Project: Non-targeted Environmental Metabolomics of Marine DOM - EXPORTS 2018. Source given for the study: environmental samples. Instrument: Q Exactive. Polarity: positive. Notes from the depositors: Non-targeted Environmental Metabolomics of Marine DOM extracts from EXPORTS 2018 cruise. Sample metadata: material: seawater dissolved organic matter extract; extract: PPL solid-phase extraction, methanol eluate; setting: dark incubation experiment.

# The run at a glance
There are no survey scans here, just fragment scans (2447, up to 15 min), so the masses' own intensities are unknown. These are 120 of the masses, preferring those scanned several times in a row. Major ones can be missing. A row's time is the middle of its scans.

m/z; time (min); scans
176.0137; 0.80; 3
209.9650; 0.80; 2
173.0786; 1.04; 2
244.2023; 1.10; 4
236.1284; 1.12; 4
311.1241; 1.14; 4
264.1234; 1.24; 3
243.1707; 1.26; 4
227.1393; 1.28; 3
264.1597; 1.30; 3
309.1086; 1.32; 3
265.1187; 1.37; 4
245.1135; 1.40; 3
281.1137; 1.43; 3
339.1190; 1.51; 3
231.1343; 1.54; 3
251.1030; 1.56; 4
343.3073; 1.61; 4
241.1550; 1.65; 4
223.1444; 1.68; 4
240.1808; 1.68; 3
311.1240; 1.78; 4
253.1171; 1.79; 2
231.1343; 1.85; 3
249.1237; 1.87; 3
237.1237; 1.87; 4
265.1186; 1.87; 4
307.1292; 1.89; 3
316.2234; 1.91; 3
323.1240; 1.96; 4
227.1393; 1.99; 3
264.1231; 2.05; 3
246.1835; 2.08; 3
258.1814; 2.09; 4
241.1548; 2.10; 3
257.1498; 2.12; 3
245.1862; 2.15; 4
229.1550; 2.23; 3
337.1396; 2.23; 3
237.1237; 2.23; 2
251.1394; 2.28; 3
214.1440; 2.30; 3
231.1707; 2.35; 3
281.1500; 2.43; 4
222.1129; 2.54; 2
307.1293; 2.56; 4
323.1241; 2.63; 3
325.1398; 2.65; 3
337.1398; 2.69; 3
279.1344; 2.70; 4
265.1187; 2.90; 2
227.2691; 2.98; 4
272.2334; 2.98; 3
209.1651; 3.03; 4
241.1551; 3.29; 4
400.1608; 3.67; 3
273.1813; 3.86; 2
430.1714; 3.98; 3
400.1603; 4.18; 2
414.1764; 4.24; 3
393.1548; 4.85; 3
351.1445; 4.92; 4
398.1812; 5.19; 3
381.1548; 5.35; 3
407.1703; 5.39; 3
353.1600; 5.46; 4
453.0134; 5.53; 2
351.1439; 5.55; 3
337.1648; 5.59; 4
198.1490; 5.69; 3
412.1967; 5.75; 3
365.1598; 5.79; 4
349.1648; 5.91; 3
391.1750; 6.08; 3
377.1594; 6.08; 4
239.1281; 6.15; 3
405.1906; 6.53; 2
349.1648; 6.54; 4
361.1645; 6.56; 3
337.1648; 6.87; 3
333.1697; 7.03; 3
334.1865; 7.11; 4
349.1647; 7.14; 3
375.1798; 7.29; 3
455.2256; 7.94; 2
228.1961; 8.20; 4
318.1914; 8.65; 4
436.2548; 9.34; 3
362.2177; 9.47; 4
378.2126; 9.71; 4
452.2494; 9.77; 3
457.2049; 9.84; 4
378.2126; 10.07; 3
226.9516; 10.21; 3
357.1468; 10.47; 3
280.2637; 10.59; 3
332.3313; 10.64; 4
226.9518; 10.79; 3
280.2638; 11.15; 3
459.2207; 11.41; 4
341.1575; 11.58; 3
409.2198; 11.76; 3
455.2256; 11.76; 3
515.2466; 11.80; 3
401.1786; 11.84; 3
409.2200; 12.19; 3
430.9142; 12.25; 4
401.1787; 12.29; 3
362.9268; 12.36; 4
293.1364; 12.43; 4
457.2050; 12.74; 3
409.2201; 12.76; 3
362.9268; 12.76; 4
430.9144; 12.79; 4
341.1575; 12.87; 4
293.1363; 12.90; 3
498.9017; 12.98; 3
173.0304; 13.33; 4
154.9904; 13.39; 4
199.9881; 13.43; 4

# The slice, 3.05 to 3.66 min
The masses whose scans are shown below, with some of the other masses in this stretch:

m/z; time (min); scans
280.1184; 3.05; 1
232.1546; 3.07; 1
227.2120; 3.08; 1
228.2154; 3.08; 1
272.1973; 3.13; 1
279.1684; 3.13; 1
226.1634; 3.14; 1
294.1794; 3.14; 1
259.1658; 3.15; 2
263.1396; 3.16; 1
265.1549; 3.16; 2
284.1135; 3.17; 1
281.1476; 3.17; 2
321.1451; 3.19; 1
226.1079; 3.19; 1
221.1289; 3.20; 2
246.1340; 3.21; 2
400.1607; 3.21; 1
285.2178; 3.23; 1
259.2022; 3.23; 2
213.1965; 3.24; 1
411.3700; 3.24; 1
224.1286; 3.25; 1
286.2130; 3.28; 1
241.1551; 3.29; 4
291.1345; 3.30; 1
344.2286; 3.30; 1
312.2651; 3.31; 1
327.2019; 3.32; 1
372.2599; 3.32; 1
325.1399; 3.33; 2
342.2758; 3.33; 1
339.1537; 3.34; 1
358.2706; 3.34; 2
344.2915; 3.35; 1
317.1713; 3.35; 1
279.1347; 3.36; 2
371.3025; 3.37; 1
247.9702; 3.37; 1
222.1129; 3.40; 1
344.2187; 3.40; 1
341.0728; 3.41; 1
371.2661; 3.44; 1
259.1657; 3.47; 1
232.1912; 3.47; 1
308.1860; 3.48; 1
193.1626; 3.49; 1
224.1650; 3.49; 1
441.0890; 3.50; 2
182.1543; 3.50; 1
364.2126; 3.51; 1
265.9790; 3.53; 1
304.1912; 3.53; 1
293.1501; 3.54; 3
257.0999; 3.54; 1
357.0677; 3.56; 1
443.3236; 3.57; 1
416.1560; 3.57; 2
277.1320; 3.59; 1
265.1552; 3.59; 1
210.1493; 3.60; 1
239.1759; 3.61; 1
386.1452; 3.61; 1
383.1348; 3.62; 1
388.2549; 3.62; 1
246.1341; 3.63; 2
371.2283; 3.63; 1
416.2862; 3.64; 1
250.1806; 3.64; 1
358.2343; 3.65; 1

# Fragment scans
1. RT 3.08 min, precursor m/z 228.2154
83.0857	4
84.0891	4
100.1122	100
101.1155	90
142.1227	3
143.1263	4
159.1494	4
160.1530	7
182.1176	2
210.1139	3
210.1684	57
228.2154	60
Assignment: Ion formula C13H27N2O+; adduct and structure open. What was isolated is the M+1 isotope of that ion.

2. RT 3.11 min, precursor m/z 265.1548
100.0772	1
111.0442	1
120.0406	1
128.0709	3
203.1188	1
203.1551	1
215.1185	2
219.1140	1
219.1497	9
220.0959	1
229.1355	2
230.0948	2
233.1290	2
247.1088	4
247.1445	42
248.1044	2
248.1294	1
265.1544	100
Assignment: Ion formula C14H21N2O3+; adduct and structure open. Estimated probability 1.00.
Fragment ions:
128.0709 C6H10NO2+
215.1185 C13H15N2O+
219.1497 C13H19N2O+
233.1290 C13H17N2O2+
247.1445 C14H19N2O2+
265.1544 C14H21N2O3+ precursor

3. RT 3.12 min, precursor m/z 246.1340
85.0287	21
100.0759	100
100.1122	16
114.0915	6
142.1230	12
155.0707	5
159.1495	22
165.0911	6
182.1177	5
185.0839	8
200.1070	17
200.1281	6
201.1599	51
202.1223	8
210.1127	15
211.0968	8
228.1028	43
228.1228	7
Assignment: Ion C11H20NO5+, likely [M+H]+ of C11H19NO5; structure open. A better scan would help confirm this. Estimated probability 0.83.
Ranked candidates for C11H19NO5 [M+H]+:
0.16 6-(4-carboxybutanoylamino)hexanoic acid, O=C(O)CCCCCNC(=O)CCCC(=O)O (in silico)
0.84 other
Fragment ions:
85.0287 C4H5O2+
100.0759 C5H10NO+
100.1122 C6H14N+
114.0915 C6H12NO+
142.1230 C8H16NO+
155.0707 C8H11O3+
165.0911 C10H13O2+
182.1177 C10H16NO2+
200.1281 C10H18NO3+
210.1127 C11H16NO3+
211.0968 C11H15O4+
228.1228 C11H18NO4+

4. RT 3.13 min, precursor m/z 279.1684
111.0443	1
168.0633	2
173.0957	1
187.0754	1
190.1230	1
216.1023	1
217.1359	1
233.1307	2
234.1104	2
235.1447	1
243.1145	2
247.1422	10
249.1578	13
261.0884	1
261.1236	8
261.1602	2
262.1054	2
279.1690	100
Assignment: Best ion formula, uncertain: C13H24N2NaO3+. Estimated probability 0.52.
Fragment ions:
111.0443 C6H7O2+
168.0633 C6H11NNaO3+
173.0957 C12H13O+
190.1230 C12H16NO+
234.1104 C11H17NNaO3+
247.1422 C12H20N2NaO2+
249.1578 C12H22N2NaO2+
279.1690 C13H24N2NaO3+ precursor

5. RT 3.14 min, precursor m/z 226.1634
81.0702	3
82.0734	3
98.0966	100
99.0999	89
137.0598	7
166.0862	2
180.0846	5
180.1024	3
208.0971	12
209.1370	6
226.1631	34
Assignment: Ion formula C12H21N2O2+; adduct and structure open. What was isolated is the M+1 isotope of that ion.

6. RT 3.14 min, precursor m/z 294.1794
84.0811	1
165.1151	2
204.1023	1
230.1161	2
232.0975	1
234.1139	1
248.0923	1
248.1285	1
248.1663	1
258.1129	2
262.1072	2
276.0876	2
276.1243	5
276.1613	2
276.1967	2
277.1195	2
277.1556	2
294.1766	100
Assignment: Small ions: 84.0811 C5H10N+. Formula: undetermined. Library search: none.

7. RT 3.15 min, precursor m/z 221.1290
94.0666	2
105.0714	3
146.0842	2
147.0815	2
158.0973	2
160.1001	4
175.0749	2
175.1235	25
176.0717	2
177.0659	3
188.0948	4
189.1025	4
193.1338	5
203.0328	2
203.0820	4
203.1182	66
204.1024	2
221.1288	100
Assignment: Ion C12H17N2O2+, likely [M+H]+ of C12H16N2O2; structure open. Estimated probability 0.74.
Fragment ions:
175.1235 C11H15N2+
177.0659 C9H9N2O2+
189.1025 C11H13N2O+
193.1338 C11H17N2O+
203.1182 C12H15N2O+
221.1288 C12H17N2O2+ precursor

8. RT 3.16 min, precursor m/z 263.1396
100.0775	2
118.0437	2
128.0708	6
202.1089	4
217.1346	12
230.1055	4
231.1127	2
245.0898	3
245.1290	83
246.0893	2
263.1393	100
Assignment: Ion C14H19N2O3+, likely [M+H]+ of C14H18N2O3; structure open. Estimated probability 0.72.
Fragment ions:
128.0708 C6H10NO2+
217.1346 C13H17N2O+
245.1290 C14H17N2O2+
263.1393 C14H19N2O3+ precursor

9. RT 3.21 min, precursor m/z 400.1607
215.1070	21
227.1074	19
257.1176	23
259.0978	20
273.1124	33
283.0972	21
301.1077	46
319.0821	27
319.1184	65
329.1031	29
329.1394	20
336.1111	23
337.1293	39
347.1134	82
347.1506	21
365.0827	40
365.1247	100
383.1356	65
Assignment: Ion C18H26NO9+, likely [M+NH4]+ of C18H22O9; structure open. Estimated probability 0.97.
Fragment ions:
215.1070 C14H15O2+
227.1074 C15H15O2+
257.1176 C16H17O3+
259.0978 C15H15O4+
273.1124 C16H17O4+
283.0972 C17H15O4+
301.1077 C17H17O5+
319.0821 C16H15O7+
319.1184 C17H19O6+
329.1031 C18H17O6+
337.1293 C17H21O7+
347.1134 C18H19O7+
365.1247 C18H21O8+

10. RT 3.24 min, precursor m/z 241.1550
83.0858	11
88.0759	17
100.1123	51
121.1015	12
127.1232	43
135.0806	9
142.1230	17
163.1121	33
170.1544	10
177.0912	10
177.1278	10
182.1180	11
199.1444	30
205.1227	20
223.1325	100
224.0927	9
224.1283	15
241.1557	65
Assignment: Best ion formula, uncertain: C12H21N2O3+. May be an in-source fragment. Estimated probability 0.56.
Fragment ions:
83.0858 C6H11+
88.0759 C4H10NO+
100.1123 C6H14N+
121.1015 C9H13+
127.1232 C7H15N2+
135.0806 C9H11O+
142.1230 C8H16NO+
163.1121 C11H15O+
170.1544 C10H20NO+
177.0912 C11H13O2+
182.1180 C10H16NO2+
199.1444 C10H19N2O2+
224.1283 C12H18NO3+
241.1557 C12H21N2O3+ precursor

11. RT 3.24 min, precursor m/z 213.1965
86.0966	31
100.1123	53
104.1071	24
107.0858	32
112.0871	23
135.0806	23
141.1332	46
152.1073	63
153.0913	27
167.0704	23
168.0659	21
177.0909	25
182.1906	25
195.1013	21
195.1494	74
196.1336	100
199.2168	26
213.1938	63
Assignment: Small ions: 104.1071 C5H14NO+, 100.1123 C6H14N+, 86.0966 C5H12N+. Formula: undetermined. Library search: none.

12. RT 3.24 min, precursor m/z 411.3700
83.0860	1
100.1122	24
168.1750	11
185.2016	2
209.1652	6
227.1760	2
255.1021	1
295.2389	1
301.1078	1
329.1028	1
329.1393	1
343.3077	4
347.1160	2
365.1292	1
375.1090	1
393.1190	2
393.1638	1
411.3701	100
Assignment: Mass differences fit C5H8 to 343.3077. Small ions: 168.1750 C11H22N+, 100.1122 C6H14N+. Ranked ion formulas (unconfirmed): C23H47N4O2+ 0.49. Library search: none.

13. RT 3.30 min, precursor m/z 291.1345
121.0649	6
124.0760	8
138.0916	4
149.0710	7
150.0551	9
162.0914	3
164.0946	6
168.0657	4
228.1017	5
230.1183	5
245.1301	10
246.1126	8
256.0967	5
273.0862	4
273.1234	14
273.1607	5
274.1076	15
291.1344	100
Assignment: Ion formula C15H19N2O4+; adduct and structure open. Estimated probability 0.99.
Fragment ions:
121.0649 C8H9O+
124.0760 C7H10NO+
138.0916 C8H12NO+
149.0710 C8H9N2O+
150.0551 C8H8NO2+
162.0914 C10H12NO+
164.0946 C9H12N2O+•
168.0657 C8H10NO3+
228.1017 C14H14NO2+
230.1183 C14H16NO2+
246.1126 C14H16NO3+
256.0967 C15H14NO3+
273.1234 C15H17N2O3+
274.1076 C15H16NO4+
291.1344 C15H19N2O4+ precursor

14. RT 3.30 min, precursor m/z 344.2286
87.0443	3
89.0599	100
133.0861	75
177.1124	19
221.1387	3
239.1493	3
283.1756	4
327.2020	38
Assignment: heptaethylene glycol, OCCOCCOCCOCCOCCOCCOCCO; C14H30O8, [M+NH4]+. No standard was run. Estimated probability 0.96. Likely class: Organooxygen compounds.
Ranked candidates for C14H30O8 [M+NH4]+:
0.96 heptaethylene glycol, OCCOCCOCCOCCOCCOCCOCCO
0.04 other
Fragment ions:
89.0599 C4H9O2+ from *CCOCCO
133.0861 C6H13O3+ from *CCOCCOCCO
177.1124 C8H17O4+ from *CCOCCOCCOCCO
327.2020 C14H31O8+

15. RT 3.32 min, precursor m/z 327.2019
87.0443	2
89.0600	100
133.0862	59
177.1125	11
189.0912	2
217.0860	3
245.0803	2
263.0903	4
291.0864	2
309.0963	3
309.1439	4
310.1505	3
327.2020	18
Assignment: Appears at about the same time as scan 14, and the two masses fit one molecule, C14H30O8, as [M+NH4]+ there and [M+H]+ here. [M+H]+ of C14H30O8; probably heptaethylene glycol, OCCOCCOCCOCCOCCOCCOCCO or a near isomer. Estimated probability 0.70.
Ranked candidates for C14H30O8 [M+H]+:
0.14 heptaethylene glycol, OCCOCCOCCOCCOCCOCCOCCO
0.86 other
Fragment ions:
89.0600 C4H9O2+
133.0862 C6H13O3+
177.1125 C8H17O4+
327.2020 C14H31O8+ precursor

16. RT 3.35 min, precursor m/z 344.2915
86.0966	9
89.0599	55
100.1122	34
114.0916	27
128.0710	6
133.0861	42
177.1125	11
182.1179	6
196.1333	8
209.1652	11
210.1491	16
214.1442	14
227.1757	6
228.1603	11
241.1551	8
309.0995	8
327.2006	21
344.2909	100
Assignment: Small ions: 133.0861 C6H13O3+, 128.0710 C6H10NO2+, 114.0916 C6H12NO+, 100.1122 C6H14N+, 89.0599 C4H9O2+, 86.0966 C5H12N+. Formula: undetermined. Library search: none.

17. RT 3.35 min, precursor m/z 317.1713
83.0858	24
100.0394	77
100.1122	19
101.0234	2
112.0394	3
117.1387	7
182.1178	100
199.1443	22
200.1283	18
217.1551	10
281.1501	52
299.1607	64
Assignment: [M+H]+ of C14H24N2O6, probably O=C(O)CCC(=O)NCCCCCCNC(=O)CCC(=O)O. Estimated probability 0.71.
Ranked candidates for C14H24N2O6 [M+H]+:
0.71 O=C(O)CCC(=O)NCCCCCCNC(=O)CCC(=O)O
0.29 other
Fragment ions:
83.0858 C6H11+
100.0394 C4H6NO2+
100.1122 C6H14N+
117.1387 C6H17N2+
182.1178 C10H16NO2+
199.1443 C10H19N2O2+
200.1283 C10H18NO3+ from *CCCCCCNC(=O)CCC(=O)O
217.1551 C10H21N2O3+ from *NCCCCCCNC(=O)CCC(=O)O
281.1501 C14H21N2O4+
299.1607 C14H23N2O5+

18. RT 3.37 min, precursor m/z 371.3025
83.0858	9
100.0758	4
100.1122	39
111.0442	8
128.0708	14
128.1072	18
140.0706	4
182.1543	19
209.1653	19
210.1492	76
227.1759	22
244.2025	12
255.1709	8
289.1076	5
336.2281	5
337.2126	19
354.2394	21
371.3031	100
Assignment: Ion C19H39N4O3+, likely [M+H]+ of C19H38N4O3; structure open. A better scan would help confirm this. Estimated probability 0.87.
Fragment ions:
83.0858 C6H11+
100.0758 C5H10NO+
100.1122 C6H14N+
111.0442 C6H7O2+
128.0708 C6H10NO2+
128.1072 C7H14NO+
140.0706 C7H10NO2+
182.1543 C11H20NO+
209.1653 C12H21N2O+
210.1492 C12H20NO2+
227.1759 C12H23N2O2+
244.2025 C12H26N3O2+
255.1709 C13H23N2O3+
371.3031 C19H39N4O3+ precursor

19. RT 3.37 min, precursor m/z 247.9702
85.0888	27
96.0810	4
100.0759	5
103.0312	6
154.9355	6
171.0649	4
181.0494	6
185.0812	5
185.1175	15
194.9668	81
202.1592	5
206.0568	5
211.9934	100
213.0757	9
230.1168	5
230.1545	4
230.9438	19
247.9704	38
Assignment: Mass differences fit NH3 to 230.9438, HCl to 211.9934. Ranked ion formulas (unconfirmed): C9H8Cl2NOS+ 0.87. The first would be C9H7Cl2NOS as [M+H]+. Assuming C9H8Cl2NOS+: assigned ions: 230.9438 C9H5Cl2OS+, 211.9934 C9H7ClNOS+. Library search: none.

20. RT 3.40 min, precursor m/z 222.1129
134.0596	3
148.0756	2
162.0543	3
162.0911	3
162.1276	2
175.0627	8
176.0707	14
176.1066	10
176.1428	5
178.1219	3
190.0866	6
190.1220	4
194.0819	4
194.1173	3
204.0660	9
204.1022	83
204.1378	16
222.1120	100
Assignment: Ion C12H16NO3+, likely [M+H]+ of C12H15NO3; structure open. Estimated probability 0.92.
Fragment ions:
162.0543 C9H8NO2+
175.0627 C10H9NO2+•
176.0707 C10H10NO2+
176.1066 C11H14NO+
190.0866 C11H12NO2+
194.0819 C10H12NO3+
204.1022 C12H14NO2+
222.1120 C12H16NO3+ precursor

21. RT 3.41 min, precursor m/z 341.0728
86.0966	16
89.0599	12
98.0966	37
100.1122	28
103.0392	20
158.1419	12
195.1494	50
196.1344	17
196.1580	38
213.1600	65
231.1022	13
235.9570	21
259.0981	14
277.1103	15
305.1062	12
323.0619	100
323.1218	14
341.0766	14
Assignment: Mass differences fit H2O to 323.0619. Small ions: 103.0392 C4H7O3+, 100.1122 C6H14N+, 98.0966 C6H12N+, 89.0599 C4H9O2+, 86.0966 C5H12N+. Formula: undetermined. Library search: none.

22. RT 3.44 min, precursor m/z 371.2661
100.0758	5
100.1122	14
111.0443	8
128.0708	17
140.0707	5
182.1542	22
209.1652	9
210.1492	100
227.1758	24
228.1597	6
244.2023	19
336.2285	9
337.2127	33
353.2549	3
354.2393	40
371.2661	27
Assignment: [M+H]+ of C18H34N4O4, probably N'-[6-[(6-amino-6-oxohexanoyl)amino]hexyl]hexanediamide, NC(=O)CCCCC(=O)NCCCCCCNC(=O)CCCCC(N)=O. Estimated probability 0.76.
Ranked candidates for C18H34N4O4 [M+H]+:
0.76 N'-[6-[(6-amino-6-oxohexanoyl)amino]hexyl]hexanediamide, NC(=O)CCCCC(=O)NCCCCCCNC(=O)CCCCC(N)=O
0.24 other
Fragment ions:
100.0758 C5H10NO+ from *CCCCC(N)=O
100.1122 C6H14N+
111.0443 C6H7O2+
128.0708 C6H10NO2+ from *C(=O)CCCCC(N)=O
140.0707 C7H10NO2+
182.1542 C11H20NO+
209.1652 C12H21N2O+
210.1492 C12H20NO2+
227.1758 C12H23N2O2+ from *CCCCCCNC(=O)CCCCC(N)=O
228.1597 C12H22NO3+
244.2023 C12H26N3O2+ from *NCCCCCCNC(=O)CCCCC(N)=O
336.2285 C18H30N3O3+
354.2393 C18H32N3O4+
371.2661 C18H35N4O4+ precursor

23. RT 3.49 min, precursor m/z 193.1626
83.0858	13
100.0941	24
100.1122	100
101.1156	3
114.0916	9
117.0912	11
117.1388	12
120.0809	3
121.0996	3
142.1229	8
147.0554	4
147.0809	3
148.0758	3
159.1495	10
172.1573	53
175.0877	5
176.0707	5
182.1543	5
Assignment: Small ions: 117.1388 C6H17N2+. Formula: undetermined. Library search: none.

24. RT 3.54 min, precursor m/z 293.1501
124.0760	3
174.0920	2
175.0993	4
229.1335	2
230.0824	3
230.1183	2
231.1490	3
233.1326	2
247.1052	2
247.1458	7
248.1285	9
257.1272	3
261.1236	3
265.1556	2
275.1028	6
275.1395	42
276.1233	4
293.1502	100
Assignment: Ion C15H21N2O4+, likely [M+H]+ of C15H20N2O4; structure open. Estimated probability 0.74.
Ranked candidates for C15H20N2O4 [M+H]+:
0.06 Bripiodionen, CC(C)C1OC(=C2C(=O)C(CC(N)=O)N=C2O)C=CC1C
0.05 Epiderstatin, CC1CC(C)C(O)=NC1=CC(=O)CC1CC(=O)N=C(O)C1
0.89 other
Fragment ions:
124.0760 C7H10NO+
174.0920 C11H12NO+
229.1335 C14H17N2O+
230.0824 C13H12NO3+
230.1183 C14H16NO2+
231.1490 C14H19N2O+
248.1285 C14H18NO3+
261.1236 C14H17N2O3+
265.1556 C14H21N2O3+
275.1395 C15H19N2O3+
276.1233 C15H18NO4+
293.1502 C15H21N2O4+ precursor

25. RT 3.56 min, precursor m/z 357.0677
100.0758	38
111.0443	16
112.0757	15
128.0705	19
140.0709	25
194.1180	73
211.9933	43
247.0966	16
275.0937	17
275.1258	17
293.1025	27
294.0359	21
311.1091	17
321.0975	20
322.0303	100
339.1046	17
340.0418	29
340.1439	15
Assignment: Mass differences fit NH3 to 340.0418, H2O + NH3 to 322.0303. Small ions: 140.0709 C7H10NO2+, 128.0705 C6H10NO2+, 112.0757 C6H10NO+, 111.0443 C6H7O2+, 100.0758 C5H10NO+. Ranked ion formulas (unconfirmed): C15H18ClN2O4S+ 0.28; C14H18N2O5PS+ 0.15. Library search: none.

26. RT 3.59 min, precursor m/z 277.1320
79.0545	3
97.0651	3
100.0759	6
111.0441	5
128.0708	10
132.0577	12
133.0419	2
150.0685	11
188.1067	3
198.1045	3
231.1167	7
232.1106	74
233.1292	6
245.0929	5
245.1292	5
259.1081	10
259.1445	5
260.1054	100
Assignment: Best ion formula, uncertain: C12H22ClN2O3+. Estimated probability 0.72.
Fragment ions:
100.0759 C5H10NO+
111.0441 C6H7O2+
128.0708 C6H10NO2+
132.0577 C6H11ClN+
150.0685 C6H13ClNO+
232.1106 C11H19ClNO2+
260.1054 C12H19ClNO3+

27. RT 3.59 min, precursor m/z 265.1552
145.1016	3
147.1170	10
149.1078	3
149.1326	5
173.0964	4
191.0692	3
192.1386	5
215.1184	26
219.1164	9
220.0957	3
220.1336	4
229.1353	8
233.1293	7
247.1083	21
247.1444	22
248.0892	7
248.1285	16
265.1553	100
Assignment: Ion formula C14H21N2O3+; adduct and structure open. Estimated probability 0.98.
Fragment ions:
145.1016 C11H13+
147.1170 C11H15+
149.1078 C9H13N2+
149.1326 C11H17+
173.0964 C12H13O+
192.1386 C12H18NO+
215.1184 C13H15N2O+
220.1336 C13H18NO2+
233.1293 C13H17N2O2+
247.1444 C14H19N2O2+
248.1285 C14H18NO3+
265.1553 C14H21N2O3+ precursor

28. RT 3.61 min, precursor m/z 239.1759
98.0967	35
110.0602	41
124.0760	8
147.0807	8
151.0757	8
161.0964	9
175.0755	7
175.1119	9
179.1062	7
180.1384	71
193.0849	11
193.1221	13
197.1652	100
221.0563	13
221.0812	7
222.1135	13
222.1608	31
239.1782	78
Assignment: Mass differences fit C2H2O to 197.1652. Ranked ion formulas (unconfirmed): C13H23N2O2+ 0.82. The first would be C13H22N2O2 as [M+H]+. Assuming C13H23N2O2+: fragments: 197.1652 C11H21N2O+, 193.1221 C12H17O2+, 180.1384 C11H18NO+, 179.1062 C11H15O2+, 175.1119 C12H15O+, 161.0964 C11H13O+, 151.0757 C9H11O2+, 147.0807 C10H11O+, 124.0760 C7H10NO+, 110.0602 C6H8NO+, 98.0967 C6H12N+. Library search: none.

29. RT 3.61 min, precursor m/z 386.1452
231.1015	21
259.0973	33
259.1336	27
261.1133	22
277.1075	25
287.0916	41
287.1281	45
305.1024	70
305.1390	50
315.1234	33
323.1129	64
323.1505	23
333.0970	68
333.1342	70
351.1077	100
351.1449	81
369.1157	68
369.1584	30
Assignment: Ion C17H24NO9+, likely [M+NH4]+ of C17H20O9; structure open. Estimated probability 0.95.
Fragment ions:
231.1015 C14H15O3+
259.0973 C15H15O4+
259.1336 C16H19O3+
261.1133 C15H17O4+
277.1075 C15H17O5+
287.0916 C16H15O5+
305.1024 C16H17O6+
323.1129 C16H19O7+
333.0970 C17H17O7+
351.1077 C17H19O8+

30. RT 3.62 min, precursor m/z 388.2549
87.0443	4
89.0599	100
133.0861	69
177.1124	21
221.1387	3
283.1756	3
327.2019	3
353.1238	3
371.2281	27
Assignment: Octaethylene glycol, OCCOCCOCCOCCOCCOCCOCCOCCO; C16H34O9, [M+NH4]+. No standard was run. Estimated probability 0.91. Likely class: Organooxygen compounds.
Ranked candidates for C16H34O9 [M+NH4]+:
0.91 Octaethylene glycol, OCCOCCOCCOCCOCCOCCOCCOCCO
0.09 other
Fragment ions:
89.0599 C4H9O2+ from *CCOCCO
133.0861 C6H13O3+ from *CCOCCOCCO
177.1124 C8H17O4+ from *CCOCCOCCOCCO
371.2281 C16H35O9+

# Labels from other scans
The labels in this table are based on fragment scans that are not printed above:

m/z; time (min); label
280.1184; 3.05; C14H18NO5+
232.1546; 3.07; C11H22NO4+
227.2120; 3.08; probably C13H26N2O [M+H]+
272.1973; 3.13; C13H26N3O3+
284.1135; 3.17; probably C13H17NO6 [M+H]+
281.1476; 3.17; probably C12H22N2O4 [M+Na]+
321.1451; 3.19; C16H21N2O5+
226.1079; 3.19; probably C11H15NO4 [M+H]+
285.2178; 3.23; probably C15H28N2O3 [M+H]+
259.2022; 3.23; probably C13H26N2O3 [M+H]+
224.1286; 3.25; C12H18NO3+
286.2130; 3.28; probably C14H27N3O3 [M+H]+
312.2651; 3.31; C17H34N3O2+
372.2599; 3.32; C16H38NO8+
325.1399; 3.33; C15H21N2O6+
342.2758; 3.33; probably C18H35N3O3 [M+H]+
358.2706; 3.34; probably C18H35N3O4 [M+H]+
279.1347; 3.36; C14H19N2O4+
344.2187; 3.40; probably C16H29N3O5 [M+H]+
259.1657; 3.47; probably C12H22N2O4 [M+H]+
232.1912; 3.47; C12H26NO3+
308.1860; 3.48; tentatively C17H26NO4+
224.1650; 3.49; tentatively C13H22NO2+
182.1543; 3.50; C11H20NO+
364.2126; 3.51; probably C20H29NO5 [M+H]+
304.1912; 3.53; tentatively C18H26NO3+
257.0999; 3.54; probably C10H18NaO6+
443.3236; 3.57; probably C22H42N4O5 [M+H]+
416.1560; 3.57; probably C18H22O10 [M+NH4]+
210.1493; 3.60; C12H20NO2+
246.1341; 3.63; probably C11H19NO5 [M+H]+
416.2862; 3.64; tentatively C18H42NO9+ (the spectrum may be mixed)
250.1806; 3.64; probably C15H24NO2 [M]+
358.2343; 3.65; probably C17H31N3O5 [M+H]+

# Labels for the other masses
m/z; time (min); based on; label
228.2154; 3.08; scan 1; perhaps an isotope peak of C13H27N2O+
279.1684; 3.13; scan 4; tentatively C13H24N2NaO3+
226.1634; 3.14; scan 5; perhaps an isotope peak of C12H21N2O2+
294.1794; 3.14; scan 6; unknown
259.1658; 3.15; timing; probably [M+H]+ of the molecule that gives 281.1476 (C12H22N2O4)
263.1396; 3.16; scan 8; probably C14H18N2O3 [M+H]+
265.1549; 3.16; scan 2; C14H21N2O3+
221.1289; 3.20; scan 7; probably C12H16N2O2 [M+H]+
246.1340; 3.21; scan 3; probably C11H19NO5 [M+H]+
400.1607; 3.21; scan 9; probably C18H22O9 [M+NH4]+
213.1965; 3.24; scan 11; unknown
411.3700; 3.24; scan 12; unknown
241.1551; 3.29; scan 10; tentatively C12H21N2O3+
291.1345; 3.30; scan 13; C15H19N2O4+
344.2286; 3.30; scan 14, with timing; probably [M+NH4]+ of the molecule that gives 327.2019 (likely heptaethylene glycol or an isomer), usually a lab contaminant
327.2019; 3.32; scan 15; likely heptaethylene glycol or an isomer, C14H30O8 [M+H]+, usually a lab contaminant
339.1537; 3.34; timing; probably [M+Na]+ of the molecule that gives 317.1713 (likely O=C(O)CCC(=O)NCCCCCCNC(=O)CCC(=O)O), usually a lab contaminant
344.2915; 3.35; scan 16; unknown
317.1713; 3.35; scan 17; likely O=C(O)CCC(=O)NCCCCCCNC(=O)CCC(=O)O, C14H24N2O6 [M+H]+, usually a lab contaminant
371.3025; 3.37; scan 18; probably C19H38N4O3 [M+H]+
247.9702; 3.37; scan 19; unknown
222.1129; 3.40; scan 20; probably C12H15NO3 [M+H]+
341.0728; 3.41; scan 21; unknown
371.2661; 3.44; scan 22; likely N'-[6-[(6-amino-6-oxohexanoyl)amino]hexyl]hexanediamide, C18H34N4O4 [M+H]+, usually a lab contaminant
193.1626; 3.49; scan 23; unknown
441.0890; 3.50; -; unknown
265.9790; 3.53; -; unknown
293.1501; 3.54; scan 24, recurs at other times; probably C15H20N2O4 [M+H]+ (perhaps background, or a peak's tail)
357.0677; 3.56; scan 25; unknown
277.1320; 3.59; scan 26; tentatively C12H22ClN2O3+
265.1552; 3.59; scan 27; C14H21N2O3+
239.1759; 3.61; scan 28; unknown
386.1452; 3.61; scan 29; probably C17H20O9 [M+NH4]+
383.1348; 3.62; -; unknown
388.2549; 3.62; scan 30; Octaethylene glycol, C16H34O9 [M+NH4]+, usually a lab contaminant
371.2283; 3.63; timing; probably [M+H]+ of the molecule that gives 388.2549 (Octaethylene glycol), usually a lab contaminant

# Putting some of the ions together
- At 3.17 min, 2 masses probably come from one molecule, C12H22N2O4: 281.1476 [M+Na]+ and 259.1658 [M+H]+.
- At 3.32 min, 2 masses probably come from one molecule, likely heptaethylene glycol or an isomer (C14H30O8), usually a lab contaminant: 327.2019 [M+H]+ and 344.2286 [M+NH4]+.
- At 3.35 min, 2 masses probably come from one molecule, likely O=C(O)CCC(=O)NCCCCCCNC(=O)CCC(=O)O (C14H24N2O6), usually a lab contaminant: 317.1713 [M+H]+ and 339.1537 [M+Na]+.
- At 3.62 min, 2 masses probably come from one molecule, Octaethylene glycol (C16H34O9), usually a lab contaminant: 388.2549 [M+NH4]+ and 371.2283 [M+H]+.